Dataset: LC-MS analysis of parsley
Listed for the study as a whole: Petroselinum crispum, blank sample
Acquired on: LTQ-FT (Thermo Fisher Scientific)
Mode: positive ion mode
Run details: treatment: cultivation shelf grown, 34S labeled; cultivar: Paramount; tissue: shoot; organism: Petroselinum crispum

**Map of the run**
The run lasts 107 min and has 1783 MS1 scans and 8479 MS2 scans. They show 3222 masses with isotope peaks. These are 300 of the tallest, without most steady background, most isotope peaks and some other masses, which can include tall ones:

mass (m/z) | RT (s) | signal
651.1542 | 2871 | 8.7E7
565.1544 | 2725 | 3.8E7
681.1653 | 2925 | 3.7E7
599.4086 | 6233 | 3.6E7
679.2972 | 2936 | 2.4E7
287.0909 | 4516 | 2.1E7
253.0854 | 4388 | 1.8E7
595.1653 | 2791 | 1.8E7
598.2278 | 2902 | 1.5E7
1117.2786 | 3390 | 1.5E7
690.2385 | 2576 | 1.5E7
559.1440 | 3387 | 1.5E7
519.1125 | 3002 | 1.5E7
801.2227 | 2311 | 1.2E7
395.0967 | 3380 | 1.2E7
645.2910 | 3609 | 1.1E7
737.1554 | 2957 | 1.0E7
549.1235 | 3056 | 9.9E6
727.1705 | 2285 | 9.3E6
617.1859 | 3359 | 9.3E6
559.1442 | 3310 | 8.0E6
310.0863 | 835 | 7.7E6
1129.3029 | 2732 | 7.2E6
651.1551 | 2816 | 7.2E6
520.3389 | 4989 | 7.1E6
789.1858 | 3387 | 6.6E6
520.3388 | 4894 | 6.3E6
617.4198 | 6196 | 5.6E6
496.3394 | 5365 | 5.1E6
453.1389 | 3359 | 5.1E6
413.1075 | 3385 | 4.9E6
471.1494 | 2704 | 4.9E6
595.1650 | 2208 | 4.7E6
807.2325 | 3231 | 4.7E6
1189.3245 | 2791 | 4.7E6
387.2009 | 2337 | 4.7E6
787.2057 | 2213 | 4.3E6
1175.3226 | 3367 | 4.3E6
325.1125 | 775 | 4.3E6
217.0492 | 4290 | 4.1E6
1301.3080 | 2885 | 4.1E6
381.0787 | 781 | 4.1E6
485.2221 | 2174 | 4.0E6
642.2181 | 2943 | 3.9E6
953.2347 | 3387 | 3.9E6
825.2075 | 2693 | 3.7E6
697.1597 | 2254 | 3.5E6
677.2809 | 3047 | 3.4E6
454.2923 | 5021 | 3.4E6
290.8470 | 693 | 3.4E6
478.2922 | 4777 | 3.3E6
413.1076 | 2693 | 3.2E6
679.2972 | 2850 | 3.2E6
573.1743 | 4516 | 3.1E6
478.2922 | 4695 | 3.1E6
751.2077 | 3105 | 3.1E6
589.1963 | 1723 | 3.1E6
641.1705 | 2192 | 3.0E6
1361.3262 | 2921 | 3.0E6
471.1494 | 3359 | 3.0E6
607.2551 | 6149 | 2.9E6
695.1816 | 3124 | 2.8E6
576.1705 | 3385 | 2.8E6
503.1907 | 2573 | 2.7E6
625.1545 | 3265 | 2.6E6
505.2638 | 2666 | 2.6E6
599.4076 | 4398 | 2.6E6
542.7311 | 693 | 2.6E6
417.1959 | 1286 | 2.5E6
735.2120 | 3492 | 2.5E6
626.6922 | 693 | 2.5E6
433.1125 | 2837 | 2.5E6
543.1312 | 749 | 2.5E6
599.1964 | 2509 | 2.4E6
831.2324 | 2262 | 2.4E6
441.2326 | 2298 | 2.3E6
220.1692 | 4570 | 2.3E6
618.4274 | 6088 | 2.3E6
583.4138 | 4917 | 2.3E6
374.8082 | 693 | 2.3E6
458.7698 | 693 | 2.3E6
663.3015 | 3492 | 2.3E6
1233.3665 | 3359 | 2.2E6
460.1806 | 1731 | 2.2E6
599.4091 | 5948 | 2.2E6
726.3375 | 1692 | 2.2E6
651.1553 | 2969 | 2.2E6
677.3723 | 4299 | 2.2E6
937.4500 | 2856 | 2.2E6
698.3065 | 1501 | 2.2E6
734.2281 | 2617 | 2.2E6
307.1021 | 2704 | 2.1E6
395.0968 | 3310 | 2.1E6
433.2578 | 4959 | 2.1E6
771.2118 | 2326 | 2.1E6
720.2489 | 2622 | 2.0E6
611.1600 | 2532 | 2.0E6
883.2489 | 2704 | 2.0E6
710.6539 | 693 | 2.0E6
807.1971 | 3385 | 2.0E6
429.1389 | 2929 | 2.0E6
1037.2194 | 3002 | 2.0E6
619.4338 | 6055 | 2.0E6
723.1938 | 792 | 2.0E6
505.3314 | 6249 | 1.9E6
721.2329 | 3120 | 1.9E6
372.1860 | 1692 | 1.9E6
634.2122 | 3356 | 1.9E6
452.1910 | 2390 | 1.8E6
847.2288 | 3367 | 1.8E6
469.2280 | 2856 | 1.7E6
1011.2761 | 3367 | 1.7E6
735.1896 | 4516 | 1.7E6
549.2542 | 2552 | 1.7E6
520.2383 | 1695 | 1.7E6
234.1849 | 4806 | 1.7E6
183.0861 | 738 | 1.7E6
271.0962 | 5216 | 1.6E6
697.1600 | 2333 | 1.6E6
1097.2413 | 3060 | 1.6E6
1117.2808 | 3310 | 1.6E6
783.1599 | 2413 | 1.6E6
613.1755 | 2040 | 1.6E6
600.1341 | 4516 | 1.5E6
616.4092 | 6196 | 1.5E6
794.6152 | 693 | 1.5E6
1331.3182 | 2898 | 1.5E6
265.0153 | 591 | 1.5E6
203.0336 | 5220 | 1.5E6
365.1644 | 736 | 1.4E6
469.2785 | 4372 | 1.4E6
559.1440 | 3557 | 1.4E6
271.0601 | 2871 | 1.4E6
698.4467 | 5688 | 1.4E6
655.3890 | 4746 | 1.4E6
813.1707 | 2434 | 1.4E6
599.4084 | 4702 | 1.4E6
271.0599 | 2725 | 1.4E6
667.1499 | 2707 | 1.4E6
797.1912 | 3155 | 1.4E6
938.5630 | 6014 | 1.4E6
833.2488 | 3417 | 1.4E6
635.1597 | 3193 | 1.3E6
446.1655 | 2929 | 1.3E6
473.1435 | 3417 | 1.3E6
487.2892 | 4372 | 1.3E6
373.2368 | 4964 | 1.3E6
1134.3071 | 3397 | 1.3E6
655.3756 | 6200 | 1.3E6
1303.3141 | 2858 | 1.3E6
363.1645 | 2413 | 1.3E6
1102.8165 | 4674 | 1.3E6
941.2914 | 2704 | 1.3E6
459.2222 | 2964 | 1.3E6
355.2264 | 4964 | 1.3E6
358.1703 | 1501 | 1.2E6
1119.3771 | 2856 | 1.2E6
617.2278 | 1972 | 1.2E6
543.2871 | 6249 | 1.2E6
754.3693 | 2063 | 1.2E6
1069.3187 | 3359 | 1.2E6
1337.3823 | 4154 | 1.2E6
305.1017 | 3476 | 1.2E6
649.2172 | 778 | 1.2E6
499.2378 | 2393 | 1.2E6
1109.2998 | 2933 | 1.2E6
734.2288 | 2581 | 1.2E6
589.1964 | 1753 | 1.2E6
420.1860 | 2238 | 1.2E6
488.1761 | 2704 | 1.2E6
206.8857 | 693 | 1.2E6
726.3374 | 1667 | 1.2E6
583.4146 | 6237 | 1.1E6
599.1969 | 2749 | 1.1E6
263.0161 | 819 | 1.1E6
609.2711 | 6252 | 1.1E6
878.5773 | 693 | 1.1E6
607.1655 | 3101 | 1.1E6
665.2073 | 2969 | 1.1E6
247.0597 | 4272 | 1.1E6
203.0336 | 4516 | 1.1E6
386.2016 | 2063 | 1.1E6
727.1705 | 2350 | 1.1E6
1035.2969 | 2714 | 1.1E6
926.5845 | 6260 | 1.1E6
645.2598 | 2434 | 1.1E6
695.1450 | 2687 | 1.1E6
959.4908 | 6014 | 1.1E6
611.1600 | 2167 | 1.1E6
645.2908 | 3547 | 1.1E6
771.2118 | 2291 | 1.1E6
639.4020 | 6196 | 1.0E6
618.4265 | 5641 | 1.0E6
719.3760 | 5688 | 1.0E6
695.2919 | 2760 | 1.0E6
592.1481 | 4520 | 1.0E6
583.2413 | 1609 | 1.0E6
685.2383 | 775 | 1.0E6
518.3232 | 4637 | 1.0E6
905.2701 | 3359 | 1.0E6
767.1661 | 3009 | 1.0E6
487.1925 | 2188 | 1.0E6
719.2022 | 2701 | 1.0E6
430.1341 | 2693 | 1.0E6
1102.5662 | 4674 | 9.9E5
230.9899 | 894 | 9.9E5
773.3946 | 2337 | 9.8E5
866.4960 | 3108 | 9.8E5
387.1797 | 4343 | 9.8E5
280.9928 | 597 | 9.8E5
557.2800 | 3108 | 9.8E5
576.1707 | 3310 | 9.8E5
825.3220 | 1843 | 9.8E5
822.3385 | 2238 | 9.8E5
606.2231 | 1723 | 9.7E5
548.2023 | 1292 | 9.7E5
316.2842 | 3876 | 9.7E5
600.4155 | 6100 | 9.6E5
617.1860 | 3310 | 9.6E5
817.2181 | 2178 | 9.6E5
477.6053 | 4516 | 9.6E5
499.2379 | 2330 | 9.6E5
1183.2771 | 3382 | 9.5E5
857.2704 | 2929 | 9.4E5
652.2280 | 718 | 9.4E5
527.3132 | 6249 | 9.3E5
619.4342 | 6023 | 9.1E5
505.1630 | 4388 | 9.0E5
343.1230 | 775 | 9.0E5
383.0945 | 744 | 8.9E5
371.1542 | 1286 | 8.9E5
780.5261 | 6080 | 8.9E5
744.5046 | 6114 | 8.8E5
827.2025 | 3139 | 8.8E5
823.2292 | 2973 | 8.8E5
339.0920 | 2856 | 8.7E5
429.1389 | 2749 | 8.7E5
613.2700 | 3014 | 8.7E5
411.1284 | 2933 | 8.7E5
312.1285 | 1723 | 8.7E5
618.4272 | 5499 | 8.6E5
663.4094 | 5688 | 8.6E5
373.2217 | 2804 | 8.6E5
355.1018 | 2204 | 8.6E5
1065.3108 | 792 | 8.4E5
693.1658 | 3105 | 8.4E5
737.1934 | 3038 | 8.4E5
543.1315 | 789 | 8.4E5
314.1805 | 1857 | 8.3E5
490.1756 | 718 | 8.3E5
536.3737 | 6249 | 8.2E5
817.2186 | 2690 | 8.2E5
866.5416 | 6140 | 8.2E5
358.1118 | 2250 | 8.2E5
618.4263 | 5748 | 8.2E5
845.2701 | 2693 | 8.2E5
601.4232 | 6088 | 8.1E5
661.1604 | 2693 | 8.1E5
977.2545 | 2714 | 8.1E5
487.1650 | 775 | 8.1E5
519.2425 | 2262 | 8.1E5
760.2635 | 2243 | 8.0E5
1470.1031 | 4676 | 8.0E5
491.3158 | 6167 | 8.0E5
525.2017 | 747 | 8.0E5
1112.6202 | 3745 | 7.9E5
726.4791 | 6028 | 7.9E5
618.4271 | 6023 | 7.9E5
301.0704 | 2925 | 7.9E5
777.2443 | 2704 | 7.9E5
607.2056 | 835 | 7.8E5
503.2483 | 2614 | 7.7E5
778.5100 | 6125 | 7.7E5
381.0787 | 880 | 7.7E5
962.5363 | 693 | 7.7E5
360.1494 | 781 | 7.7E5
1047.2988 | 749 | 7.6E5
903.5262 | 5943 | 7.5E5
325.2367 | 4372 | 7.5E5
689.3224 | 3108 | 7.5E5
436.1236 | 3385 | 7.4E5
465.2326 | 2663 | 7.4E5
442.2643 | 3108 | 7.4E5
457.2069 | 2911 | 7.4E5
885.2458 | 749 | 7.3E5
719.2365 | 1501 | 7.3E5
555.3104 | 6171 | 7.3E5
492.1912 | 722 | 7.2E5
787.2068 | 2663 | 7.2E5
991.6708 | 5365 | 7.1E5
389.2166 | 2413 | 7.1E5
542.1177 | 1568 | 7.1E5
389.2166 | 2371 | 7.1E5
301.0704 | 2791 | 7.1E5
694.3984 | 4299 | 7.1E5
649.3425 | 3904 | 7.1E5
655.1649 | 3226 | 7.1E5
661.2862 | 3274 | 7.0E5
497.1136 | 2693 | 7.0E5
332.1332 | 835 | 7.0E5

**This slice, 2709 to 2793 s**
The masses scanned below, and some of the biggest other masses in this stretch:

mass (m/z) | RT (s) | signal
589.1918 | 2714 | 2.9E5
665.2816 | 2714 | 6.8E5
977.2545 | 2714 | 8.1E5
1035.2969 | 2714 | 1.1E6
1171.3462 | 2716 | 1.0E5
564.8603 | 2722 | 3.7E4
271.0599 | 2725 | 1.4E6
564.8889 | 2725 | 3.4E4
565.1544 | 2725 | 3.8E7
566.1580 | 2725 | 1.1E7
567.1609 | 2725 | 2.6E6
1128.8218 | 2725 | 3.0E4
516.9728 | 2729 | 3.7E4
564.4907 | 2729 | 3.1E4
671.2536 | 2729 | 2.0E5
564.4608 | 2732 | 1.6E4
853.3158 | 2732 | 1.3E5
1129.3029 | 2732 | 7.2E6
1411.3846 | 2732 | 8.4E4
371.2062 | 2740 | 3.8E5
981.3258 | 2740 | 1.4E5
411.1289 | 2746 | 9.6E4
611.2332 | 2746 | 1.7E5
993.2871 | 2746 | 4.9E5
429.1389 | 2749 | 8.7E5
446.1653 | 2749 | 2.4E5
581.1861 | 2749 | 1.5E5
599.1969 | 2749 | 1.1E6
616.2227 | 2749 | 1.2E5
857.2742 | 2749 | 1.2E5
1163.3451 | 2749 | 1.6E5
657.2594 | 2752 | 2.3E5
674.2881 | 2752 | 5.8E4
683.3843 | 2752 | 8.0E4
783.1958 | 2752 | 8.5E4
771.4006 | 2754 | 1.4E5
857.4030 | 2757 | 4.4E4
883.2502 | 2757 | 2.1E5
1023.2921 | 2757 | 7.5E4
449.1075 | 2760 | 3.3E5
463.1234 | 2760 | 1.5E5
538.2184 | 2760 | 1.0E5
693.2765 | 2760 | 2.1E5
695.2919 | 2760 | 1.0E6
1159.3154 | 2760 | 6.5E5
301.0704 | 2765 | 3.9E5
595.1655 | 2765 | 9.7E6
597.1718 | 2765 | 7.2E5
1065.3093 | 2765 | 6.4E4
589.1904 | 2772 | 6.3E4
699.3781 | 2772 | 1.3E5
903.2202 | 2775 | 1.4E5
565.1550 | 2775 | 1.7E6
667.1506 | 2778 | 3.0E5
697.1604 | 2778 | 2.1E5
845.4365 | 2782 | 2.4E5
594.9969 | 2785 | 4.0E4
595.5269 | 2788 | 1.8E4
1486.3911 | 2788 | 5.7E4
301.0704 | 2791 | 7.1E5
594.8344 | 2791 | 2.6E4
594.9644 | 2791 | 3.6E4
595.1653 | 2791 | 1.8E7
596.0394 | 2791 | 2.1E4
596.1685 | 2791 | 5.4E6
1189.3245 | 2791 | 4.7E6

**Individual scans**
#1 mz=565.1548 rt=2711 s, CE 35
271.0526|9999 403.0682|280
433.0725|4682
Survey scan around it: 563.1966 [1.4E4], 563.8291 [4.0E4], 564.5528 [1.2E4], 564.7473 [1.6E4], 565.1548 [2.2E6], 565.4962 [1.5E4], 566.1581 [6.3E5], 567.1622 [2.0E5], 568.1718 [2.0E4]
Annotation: Best ion formula, uncertain: C26H29O14+. This scan alone may not settle the call.

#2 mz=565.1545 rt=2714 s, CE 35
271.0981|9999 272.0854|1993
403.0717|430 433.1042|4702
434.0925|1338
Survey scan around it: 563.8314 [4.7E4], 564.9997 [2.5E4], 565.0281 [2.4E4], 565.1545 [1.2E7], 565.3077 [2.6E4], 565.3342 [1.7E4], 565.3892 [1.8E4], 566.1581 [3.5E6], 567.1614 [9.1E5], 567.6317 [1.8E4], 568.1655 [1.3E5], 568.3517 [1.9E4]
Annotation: Best ion formula, uncertain: C26H29O14+. This scan alone may not settle the call.

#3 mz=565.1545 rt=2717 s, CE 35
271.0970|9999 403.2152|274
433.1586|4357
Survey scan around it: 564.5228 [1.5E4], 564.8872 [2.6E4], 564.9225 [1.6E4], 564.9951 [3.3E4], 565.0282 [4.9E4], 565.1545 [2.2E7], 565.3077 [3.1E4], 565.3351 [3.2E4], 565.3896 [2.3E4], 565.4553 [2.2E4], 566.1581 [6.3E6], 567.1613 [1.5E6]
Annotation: Best ion formula, uncertain: C26H29O14+.
Peak formulas, by exact mass: m/z 271.0970 C16H15O4+

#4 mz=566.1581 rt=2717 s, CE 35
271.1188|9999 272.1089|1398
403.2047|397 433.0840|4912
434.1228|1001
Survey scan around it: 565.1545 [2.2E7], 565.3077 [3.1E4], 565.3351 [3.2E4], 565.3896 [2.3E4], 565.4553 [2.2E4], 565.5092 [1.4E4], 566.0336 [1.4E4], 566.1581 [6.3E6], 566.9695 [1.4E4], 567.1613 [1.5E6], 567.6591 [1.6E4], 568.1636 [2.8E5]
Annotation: Best ion formula, uncertain: C26H29O14+. What was isolated is the M+1 isotope of that ion.

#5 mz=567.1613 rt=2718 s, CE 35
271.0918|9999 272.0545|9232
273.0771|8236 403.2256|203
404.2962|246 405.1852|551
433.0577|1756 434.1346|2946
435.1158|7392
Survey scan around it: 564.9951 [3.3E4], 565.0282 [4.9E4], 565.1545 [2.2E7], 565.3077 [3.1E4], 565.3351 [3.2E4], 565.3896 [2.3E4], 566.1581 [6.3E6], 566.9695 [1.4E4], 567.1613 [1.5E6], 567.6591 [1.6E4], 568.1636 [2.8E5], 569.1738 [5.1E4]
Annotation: Best ion formula, uncertain: C26H29O14+. What was isolated is the M+2 isotope of that ion.

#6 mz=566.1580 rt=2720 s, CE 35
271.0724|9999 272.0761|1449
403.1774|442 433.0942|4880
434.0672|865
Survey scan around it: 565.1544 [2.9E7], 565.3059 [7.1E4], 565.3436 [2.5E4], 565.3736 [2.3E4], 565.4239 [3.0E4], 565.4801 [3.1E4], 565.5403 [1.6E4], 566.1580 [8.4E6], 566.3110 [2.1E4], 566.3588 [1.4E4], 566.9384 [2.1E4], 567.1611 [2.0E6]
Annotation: Best ion formula, uncertain: C26H29O14+. What was isolated is the M+1 isotope of that ion.

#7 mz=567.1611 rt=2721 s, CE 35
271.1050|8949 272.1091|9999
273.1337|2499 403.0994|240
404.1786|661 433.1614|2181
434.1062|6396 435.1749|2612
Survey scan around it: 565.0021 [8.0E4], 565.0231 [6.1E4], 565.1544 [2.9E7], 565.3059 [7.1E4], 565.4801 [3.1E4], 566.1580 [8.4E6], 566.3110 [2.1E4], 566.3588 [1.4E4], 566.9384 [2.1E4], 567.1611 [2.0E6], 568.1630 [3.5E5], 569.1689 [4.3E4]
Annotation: Best ion formula, uncertain: C26H29O14+. What was isolated is the M+2 isotope of that ion.

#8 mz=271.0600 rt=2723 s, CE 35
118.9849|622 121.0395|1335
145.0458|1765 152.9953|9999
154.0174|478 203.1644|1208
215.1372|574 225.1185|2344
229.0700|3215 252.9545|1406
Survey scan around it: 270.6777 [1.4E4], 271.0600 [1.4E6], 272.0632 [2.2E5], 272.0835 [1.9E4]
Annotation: Best ion formula, uncertain: C15H11O5+. This scan alone may not settle the call. Much of the strong signal is not assigned to this ion.

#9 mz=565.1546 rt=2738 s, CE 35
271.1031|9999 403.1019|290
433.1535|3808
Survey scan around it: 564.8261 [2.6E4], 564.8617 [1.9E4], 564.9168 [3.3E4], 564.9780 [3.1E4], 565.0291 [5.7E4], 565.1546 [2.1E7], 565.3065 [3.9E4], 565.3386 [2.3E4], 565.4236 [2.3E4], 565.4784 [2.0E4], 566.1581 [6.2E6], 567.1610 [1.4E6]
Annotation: Best ion formula, uncertain: C26H29O14+.
Peak formulas, by exact mass: m/z 271.1031 C9H19O9+

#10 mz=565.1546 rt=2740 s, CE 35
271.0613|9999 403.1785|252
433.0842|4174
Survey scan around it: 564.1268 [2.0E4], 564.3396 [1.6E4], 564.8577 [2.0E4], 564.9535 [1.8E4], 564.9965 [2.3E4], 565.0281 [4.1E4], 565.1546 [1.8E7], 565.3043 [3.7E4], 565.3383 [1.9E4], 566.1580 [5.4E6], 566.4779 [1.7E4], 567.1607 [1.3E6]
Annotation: Composition C26H29O14+; not identified further.
Peak formulas, by exact mass: m/z 271.0613 C15H11O5+
Candidates, with the chance of each: Apiin, O=c1cc(-c2ccc(O)cc2)oc2cc(OC3OC(CO)C(O)C(O)C3OC3OCC(O)(CO)C3O)cc(O)c12 as [M+H]+ (0.27); Pelargonidin 3-lathyroside, OCC1OC(Oc2cc3c(O)cc(O)cc3[o+]c2-c2ccc(O)cc2)C(OC2OCC(O)C(O)C2O)C(O)C1O as [M]+ (0.07); something else (0.66)

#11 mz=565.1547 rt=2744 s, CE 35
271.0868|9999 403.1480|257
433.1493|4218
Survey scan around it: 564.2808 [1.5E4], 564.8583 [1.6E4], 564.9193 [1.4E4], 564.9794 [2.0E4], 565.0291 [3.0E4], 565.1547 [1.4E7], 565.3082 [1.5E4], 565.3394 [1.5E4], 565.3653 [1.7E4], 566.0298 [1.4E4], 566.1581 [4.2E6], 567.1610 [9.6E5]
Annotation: Best ion formula, uncertain: C26H29O14+. This scan alone may not settle the call. Much of the strong signal is not assigned to this ion.

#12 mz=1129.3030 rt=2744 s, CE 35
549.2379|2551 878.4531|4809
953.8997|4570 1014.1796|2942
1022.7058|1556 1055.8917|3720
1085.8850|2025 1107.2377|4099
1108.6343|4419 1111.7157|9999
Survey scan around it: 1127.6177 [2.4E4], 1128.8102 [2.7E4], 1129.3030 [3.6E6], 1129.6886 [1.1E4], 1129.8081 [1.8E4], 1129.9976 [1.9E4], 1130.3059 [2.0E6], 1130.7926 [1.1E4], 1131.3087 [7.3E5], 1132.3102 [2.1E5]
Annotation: Composition C52H57O28+; not identified further. This ion alone may not settle the call. Much of the strong signal is not assigned to this ion.

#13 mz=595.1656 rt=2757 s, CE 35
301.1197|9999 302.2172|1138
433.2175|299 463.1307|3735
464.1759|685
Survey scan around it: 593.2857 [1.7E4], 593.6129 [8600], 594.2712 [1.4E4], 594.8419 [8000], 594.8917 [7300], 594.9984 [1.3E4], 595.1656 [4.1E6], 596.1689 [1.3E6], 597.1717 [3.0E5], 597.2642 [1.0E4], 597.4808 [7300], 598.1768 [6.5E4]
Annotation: Best ion formula, uncertain: C27H31O15+. This scan alone may not settle the call.

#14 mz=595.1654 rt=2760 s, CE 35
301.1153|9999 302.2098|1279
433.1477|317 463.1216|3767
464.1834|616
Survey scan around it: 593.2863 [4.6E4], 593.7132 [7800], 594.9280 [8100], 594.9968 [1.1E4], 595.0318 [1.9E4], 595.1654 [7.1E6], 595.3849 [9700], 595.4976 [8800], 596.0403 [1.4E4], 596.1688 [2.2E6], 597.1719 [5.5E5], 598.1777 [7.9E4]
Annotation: Best ion formula, uncertain: C27H31O15+. This scan alone may not settle the call.

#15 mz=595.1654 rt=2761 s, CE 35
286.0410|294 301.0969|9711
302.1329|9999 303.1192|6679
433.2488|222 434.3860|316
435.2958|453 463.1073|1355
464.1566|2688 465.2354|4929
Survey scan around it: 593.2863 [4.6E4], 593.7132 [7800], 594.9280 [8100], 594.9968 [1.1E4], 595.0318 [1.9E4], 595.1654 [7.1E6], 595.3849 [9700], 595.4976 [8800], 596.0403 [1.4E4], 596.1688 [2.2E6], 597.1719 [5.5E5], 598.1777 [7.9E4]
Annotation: Best ion formula, uncertain: C27H31O15+. This scan alone may not settle the call.

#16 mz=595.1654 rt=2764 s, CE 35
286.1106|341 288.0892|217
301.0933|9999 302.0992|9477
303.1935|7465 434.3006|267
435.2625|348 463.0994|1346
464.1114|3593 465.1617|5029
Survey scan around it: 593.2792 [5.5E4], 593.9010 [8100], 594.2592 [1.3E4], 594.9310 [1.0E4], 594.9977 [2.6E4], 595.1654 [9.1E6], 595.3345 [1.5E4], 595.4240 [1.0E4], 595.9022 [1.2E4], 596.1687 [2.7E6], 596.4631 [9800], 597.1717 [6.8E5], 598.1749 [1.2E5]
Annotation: Best ion formula, uncertain: C27H31O15+. This scan alone may not settle the call.

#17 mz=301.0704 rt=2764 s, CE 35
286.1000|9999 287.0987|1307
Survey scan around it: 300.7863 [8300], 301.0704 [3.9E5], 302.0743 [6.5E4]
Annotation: Composition C16H13O6+; not identified further. This scan alone may not settle the call. Much of the strong signal is not assigned to this ion.

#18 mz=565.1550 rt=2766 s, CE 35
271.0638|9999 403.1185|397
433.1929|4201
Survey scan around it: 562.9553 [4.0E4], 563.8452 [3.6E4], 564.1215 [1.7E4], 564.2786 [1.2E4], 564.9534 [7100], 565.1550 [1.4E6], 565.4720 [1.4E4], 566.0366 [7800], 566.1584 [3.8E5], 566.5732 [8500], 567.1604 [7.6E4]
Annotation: Best ion formula, uncertain: C26H29O14+. This scan alone may not settle the call.

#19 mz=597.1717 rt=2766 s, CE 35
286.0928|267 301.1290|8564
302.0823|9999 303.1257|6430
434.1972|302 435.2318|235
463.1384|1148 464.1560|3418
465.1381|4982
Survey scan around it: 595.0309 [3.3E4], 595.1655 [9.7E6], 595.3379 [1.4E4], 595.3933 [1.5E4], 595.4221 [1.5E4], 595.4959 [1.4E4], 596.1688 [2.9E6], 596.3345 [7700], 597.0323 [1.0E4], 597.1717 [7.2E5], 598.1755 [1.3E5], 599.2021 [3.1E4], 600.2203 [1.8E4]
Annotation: Best ion formula, uncertain: C27H31O15+. What was isolated is the M+2 isotope of that ion.

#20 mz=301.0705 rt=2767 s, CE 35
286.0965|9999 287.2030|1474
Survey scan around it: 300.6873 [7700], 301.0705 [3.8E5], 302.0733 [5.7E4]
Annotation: Composition C16H13O6+; not identified further. This scan alone may not settle the call. Much of the strong signal is not assigned to this ion.

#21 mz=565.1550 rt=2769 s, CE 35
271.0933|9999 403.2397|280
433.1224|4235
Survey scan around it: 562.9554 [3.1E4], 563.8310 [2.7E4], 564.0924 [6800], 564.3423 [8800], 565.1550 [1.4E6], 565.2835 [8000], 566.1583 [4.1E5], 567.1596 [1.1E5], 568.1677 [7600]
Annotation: Best ion formula, uncertain: C26H29O14+. This scan alone may not settle the call. Much of the strong signal is not assigned to this ion.

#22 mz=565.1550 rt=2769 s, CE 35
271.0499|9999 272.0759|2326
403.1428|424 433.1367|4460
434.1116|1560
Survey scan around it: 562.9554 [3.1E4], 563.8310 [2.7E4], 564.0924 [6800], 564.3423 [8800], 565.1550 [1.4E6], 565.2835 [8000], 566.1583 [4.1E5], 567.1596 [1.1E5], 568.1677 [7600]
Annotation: Best ion formula, uncertain: C26H29O14+. This scan alone may not settle the call. Much of the strong signal is not assigned to this ion.

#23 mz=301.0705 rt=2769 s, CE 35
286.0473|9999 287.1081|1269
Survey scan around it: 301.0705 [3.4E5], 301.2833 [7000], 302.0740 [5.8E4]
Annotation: Composition C16H13O6+; not identified further.
Peak formulas, by exact mass: m/z 286.0473 C15H10O6+•

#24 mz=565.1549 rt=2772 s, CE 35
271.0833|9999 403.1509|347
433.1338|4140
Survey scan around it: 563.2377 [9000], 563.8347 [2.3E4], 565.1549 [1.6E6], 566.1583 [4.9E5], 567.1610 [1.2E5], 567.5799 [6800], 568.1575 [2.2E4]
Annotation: Best ion formula, uncertain: C26H29O14+. This scan alone may not settle the call.

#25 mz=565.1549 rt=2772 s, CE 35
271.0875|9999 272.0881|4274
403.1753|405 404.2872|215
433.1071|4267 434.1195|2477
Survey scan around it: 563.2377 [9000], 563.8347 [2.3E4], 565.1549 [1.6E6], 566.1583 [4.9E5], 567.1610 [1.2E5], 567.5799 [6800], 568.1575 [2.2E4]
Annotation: Best ion formula, uncertain: C26H29O14+. This scan alone may not settle the call. Much of the strong signal is not assigned to this ion.

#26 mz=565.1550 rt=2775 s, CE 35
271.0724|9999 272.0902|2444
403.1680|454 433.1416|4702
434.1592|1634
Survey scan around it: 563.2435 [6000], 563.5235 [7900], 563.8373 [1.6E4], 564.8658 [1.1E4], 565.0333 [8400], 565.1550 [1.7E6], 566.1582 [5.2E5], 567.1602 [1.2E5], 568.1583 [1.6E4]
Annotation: Best ion formula, uncertain: C26H29O14+. This scan alone may not settle the call. Much of the strong signal is not assigned to this ion.

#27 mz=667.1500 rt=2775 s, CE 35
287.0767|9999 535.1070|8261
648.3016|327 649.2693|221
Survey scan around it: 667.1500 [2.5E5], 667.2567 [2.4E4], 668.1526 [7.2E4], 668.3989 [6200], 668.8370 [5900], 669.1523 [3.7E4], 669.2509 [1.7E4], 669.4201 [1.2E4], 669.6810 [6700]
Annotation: Ion C29H31O18+; neutral C29H30O18, RDBE 15; structure open.
Peak formulas, by exact mass: m/z 535.1070 C24H23O14+; m/z 287.0767 C12H15O8+

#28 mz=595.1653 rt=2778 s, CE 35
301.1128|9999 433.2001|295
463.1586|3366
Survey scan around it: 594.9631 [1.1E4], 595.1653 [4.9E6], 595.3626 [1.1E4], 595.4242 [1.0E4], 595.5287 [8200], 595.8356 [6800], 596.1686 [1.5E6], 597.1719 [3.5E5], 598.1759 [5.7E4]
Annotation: Composition C27H31O15+; not identified further.
Peak formulas, by exact mass: m/z 463.1586 C23H27O10+; m/z 301.1128 C10H21O10+

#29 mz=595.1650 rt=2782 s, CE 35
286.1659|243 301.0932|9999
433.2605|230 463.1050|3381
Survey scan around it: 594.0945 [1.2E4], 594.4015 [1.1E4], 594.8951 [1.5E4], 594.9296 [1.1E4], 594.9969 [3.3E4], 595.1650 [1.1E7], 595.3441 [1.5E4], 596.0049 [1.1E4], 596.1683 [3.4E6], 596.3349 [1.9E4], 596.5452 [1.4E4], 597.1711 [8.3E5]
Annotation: Best ion formula, uncertain: C27H31O15+. This scan alone may not settle the call.
Peak formulas, by exact mass: m/z 301.0932 C13H17O8+

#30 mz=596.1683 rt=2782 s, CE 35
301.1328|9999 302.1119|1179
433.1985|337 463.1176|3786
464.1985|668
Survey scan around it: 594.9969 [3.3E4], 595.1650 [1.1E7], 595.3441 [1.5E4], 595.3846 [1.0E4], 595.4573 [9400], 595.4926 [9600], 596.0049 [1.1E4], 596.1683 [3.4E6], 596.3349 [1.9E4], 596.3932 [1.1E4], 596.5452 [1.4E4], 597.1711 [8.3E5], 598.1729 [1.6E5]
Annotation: Best ion formula, uncertain: C27H31O15+. What was isolated is the M+1 isotope of that ion.

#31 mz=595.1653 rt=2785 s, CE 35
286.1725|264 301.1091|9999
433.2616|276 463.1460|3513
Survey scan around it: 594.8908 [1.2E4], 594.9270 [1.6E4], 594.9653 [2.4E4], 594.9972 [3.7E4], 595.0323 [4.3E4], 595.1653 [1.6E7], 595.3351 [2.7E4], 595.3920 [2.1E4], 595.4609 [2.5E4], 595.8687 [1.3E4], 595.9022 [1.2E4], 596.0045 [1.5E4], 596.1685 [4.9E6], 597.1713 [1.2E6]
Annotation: Composition C27H31O15+; not identified further.

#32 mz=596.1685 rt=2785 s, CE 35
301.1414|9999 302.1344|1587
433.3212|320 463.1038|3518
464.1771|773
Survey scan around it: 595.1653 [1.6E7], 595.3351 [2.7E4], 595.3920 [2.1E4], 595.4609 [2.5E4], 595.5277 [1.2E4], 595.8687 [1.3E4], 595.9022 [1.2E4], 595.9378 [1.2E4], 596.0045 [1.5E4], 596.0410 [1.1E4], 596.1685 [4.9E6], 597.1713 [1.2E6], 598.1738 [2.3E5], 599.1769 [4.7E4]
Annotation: Best ion formula, uncertain: C27H31O15+. What was isolated is the M+1 isotope of that ion.

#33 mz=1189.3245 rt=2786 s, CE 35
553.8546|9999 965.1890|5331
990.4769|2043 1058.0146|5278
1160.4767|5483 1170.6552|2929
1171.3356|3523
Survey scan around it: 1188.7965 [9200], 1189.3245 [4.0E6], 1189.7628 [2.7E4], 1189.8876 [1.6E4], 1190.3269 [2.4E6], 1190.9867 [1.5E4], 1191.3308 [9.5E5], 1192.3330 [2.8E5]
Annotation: Best ion formula, uncertain: C54H61O30+. This scan alone may not settle the call. Much of the strong signal is not assigned to this ion.

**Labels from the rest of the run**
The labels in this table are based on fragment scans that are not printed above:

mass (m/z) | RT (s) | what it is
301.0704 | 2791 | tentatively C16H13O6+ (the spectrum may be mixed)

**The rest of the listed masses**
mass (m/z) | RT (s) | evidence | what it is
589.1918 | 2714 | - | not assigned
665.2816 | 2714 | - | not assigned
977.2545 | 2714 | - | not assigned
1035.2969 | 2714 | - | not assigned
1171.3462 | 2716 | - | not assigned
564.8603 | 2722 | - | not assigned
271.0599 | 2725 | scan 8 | tentatively C15H11O5+ (the spectrum may be mixed)
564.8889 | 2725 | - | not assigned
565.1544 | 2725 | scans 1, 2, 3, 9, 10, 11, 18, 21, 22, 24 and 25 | tentatively C26H29O14+
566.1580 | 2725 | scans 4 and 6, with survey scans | probably an isotope peak of 565.1544
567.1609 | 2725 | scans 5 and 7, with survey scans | probably an isotope peak of 565.1544
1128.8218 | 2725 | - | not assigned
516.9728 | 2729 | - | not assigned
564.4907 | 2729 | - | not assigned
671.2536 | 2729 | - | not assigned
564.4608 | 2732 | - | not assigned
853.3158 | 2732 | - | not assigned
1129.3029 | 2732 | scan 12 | probably C52H57O28+ (the spectrum may be mixed)
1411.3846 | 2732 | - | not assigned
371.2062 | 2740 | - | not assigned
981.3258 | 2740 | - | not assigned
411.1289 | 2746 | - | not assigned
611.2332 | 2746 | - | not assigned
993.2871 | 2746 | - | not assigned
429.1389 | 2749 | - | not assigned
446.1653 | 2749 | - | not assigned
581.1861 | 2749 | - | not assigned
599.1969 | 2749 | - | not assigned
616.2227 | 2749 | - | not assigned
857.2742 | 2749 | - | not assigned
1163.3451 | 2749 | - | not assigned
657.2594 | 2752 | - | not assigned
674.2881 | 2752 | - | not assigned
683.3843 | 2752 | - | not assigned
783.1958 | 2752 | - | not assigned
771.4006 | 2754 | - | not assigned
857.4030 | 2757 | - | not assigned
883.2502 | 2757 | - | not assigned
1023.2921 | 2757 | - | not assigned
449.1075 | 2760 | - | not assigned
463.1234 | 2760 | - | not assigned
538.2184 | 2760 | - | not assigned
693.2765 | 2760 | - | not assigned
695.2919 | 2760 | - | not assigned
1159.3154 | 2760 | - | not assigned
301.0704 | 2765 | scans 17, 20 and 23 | probably C16H13O6+ (the spectrum may be mixed)
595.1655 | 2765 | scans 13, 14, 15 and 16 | tentatively C27H31O15+
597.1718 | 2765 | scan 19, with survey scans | probably an isotope peak of 595.1655
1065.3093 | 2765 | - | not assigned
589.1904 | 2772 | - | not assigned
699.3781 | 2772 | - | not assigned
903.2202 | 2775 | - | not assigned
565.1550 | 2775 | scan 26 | tentatively C26H29O14+ (the spectrum may be mixed)
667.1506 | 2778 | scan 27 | C29H31O18+
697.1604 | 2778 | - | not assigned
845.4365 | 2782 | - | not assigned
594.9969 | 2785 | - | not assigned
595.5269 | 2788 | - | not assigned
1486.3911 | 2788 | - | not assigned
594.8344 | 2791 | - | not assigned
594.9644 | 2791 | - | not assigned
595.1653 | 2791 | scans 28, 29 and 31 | C27H31O15+
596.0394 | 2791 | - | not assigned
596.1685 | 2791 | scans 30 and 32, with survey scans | probably an isotope peak of 595.1653
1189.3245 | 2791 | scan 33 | tentatively C54H61O30+ (the spectrum may be mixed)